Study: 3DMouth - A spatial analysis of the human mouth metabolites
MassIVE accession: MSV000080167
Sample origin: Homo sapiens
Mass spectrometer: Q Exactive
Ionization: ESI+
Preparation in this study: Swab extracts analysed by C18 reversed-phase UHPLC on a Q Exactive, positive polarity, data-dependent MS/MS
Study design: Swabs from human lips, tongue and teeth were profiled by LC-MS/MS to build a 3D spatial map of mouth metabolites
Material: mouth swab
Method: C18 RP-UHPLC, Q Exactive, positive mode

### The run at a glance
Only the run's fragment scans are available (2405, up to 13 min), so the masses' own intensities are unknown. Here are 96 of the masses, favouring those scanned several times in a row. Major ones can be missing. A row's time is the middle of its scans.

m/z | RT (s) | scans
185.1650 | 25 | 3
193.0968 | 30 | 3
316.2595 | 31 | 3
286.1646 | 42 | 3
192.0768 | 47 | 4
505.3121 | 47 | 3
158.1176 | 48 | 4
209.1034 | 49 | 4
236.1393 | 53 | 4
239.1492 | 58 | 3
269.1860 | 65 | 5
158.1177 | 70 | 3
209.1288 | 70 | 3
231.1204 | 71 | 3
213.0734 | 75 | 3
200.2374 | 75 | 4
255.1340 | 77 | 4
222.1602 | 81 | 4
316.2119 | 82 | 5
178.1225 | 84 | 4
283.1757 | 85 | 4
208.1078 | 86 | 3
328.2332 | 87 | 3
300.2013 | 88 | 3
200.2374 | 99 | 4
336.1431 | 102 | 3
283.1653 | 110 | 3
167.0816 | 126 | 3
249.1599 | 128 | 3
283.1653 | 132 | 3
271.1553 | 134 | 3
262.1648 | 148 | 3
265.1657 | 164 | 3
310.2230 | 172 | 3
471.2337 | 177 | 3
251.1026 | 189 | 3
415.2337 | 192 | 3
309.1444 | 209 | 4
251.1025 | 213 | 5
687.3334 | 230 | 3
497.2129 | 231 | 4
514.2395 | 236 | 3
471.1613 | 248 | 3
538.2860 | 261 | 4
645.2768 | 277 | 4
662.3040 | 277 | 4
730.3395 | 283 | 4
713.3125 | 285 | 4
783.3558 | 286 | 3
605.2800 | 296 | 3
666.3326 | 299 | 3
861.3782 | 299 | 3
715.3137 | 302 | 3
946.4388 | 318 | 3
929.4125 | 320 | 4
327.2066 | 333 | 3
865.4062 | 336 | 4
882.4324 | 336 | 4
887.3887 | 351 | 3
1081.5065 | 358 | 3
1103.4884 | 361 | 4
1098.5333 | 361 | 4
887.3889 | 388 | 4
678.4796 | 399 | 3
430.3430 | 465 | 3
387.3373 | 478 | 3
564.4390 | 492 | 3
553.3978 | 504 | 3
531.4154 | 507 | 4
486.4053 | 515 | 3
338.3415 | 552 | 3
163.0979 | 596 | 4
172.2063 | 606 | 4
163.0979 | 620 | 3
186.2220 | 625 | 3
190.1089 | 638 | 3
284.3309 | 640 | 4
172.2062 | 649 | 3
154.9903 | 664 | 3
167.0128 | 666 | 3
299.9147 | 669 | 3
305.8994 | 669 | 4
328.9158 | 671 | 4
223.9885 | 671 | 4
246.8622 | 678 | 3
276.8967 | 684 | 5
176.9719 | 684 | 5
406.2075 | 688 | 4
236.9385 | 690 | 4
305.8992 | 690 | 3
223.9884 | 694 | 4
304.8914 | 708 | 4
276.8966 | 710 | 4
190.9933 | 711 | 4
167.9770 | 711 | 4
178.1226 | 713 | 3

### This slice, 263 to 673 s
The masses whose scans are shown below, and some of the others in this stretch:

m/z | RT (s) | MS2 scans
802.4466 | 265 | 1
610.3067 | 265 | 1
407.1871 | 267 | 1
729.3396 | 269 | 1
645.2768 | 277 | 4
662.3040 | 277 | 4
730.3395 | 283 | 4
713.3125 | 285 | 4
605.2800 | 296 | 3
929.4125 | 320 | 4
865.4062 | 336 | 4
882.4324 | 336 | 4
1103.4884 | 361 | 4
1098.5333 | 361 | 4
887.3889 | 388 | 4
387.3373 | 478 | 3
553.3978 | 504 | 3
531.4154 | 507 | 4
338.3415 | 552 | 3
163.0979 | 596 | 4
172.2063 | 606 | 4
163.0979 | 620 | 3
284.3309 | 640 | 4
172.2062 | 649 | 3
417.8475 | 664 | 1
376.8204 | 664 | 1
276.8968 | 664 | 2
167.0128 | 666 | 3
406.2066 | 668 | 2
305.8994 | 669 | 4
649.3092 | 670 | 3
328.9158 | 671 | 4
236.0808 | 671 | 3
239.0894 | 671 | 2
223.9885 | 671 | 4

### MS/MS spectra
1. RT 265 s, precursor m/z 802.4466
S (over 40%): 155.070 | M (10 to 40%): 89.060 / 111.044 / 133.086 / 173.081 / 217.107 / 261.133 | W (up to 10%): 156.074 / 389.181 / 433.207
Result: Tentative composition C36H68NO18+. (p = 0.81).
Assigned peaks: 89.060: C4H9O2+ | 111.044: C6H7O2+ | 133.086: C6H13O3+ | 217.107: C10H17O5+ | 261.133: C12H21O6+ | 389.181: C18H29O9+ | 433.207: C20H33O10+

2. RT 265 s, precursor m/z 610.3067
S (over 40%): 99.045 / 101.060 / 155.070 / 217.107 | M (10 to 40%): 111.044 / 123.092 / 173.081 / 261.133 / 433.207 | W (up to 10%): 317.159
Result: Ion C27H48NO14+, likely [M+NH4]+ of C27H44O14; structure open. (p = 0.81).
Assigned peaks: 99.045: C5H7O2+ | 101.060: C5H9O2+ | 111.044: C6H7O2+ | 217.107: C10H17O5+ | 261.133: C12H21O6+ | 317.159: C15H25O7+ | 433.207: C20H33O10+ (C7H15NO4 lost)

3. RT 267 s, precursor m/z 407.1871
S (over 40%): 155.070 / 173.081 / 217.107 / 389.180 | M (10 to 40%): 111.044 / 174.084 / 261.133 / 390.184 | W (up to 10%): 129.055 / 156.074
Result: Unknown.

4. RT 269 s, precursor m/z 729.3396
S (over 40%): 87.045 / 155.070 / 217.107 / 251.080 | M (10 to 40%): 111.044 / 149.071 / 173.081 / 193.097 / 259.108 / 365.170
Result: Tentative formulas, best first: C41H49N2O10+ 0.28. By mass alone: 87.045 C4H7O2+.

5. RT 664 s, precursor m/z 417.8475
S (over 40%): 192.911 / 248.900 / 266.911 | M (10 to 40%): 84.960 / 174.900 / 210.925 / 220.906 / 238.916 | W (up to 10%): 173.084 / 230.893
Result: Reads as inorganic or metal-containing ion. (p = 0.80)

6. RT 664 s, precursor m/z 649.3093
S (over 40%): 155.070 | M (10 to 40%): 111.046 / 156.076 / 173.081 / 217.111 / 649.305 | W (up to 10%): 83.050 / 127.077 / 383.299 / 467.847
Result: Tentative composition C30H49O15+. (p = 0.66).
Possible structures for C30H48O15 [M+H]+ (probability): O=C1CCCCC(=O)OCCOCCOC(=O)CCCCC(=O)OCCOCCOC(=O)CCCCC(=O)OCCOCCO1 (in silico) 0.22 | not listed 0.78
Assigned peaks: 83.050: C5H7O+ | 111.046: C6H7O2+ | 127.077: C7H11O2+ | 383.299: C26H39O2+ | 649.305: precursor

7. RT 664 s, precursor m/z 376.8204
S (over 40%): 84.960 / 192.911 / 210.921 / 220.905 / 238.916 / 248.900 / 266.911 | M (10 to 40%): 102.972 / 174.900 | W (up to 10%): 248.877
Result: Reads as inorganic or metal-containing ion. (p = 0.80)

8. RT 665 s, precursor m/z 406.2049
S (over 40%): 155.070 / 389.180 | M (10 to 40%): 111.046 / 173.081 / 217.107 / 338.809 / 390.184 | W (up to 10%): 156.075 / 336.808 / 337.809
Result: [M+NH4]+ of C18H28O9; a weak lead is 1,4,7,14,17-pentaoxacyclotricosane-8,13,18,23-tetrone, O=C1CCCCC(=O)OCCOC(=O)CCCCC(=O)OCCOCCO1 or something close to it. (p = 0.52). Likely class: Carboxylic acids and derivatives.
Possible structures for C18H28O9 [M+NH4]+ (probability): 1,4,7,14,17-pentaoxacyclotricosane-8,13,18,23-tetrone, O=C1CCCCC(=O)OCCOC(=O)CCCCC(=O)OCCOCCO1 0.49 | not listed 0.51
Assigned peaks: 111.046: C6H7O2+ | 217.107: C10H17O5+ (C8H15NO4 lost) | 389.180: C18H29O9+ (NH3 lost)

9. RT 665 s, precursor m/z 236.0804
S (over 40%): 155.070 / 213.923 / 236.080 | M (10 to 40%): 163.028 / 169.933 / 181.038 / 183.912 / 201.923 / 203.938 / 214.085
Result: Unassigned.

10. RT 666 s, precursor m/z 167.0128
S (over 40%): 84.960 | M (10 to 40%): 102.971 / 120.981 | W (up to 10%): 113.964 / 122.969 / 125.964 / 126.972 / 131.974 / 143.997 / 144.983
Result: Reads as inorganic or metal-containing ion. (p = 0.80)

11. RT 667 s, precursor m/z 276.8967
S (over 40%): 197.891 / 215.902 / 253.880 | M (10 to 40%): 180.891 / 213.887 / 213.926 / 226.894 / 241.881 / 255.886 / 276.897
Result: Reads as inorganic or metal-containing ion. (p = 0.80)

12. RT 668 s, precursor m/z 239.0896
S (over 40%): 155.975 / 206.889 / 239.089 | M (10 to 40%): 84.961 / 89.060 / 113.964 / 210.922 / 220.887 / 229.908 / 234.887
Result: Ion formula C10H16NaO5+; adduct and structure open. Another ion of the same compound would help confirm this. Much of the strong signal is not assigned to this ion.

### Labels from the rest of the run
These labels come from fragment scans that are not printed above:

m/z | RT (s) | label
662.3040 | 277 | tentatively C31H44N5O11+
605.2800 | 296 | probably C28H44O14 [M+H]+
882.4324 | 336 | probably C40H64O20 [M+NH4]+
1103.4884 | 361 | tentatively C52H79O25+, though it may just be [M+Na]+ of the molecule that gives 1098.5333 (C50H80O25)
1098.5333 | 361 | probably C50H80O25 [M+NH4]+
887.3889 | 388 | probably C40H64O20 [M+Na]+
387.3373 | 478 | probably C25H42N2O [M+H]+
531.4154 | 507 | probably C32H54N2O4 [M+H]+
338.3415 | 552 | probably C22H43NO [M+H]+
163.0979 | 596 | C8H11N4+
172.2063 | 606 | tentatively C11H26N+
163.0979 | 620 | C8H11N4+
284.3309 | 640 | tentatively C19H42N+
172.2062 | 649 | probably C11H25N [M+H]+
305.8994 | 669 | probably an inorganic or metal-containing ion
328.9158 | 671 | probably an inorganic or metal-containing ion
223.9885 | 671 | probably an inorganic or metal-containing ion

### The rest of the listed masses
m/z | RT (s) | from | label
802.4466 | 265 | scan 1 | tentatively C36H68NO18+
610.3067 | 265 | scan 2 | probably C27H44O14 [M+NH4]+
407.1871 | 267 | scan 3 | not assigned
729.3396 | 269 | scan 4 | not assigned
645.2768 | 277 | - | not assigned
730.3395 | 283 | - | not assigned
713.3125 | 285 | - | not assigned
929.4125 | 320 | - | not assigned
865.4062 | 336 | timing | probably [M+H]+ of the molecule that gives 882.4324 (C40H64O20)
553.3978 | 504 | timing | probably [M+Na]+ of the molecule that gives 531.4154 (C32H54N2O4)
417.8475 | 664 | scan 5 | probably an inorganic or metal-containing ion
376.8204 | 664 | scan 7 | probably an inorganic or metal-containing ion
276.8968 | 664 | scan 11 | probably an inorganic or metal-containing ion
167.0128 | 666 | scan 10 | probably an inorganic or metal-containing ion
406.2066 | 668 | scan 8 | tentatively 1,4,7,14,17-pentaoxacyclotricosane-8,13,18,23-tetrone or an isomer, C18H28O9 [M+NH4]+, usually a lab contaminant
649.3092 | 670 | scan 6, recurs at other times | tentatively C30H49O15+ (perhaps background, or a peak's tail)
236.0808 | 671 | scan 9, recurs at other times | not assigned (perhaps background, or a peak's tail)
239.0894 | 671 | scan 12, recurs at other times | probably C10H16NaO5+ (the spectrum may be mixed) (perhaps background, or a peak's tail)

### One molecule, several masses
- At 336 s, 2 masses probably come from one molecule, C40H64O20: 882.4324 [M+NH4]+ and 865.4062 [M+H]+.
- At 507 s, 2 masses probably come from one molecule, C32H54N2O4: 531.4154 [M+H]+ and 553.3978 [M+Na]+.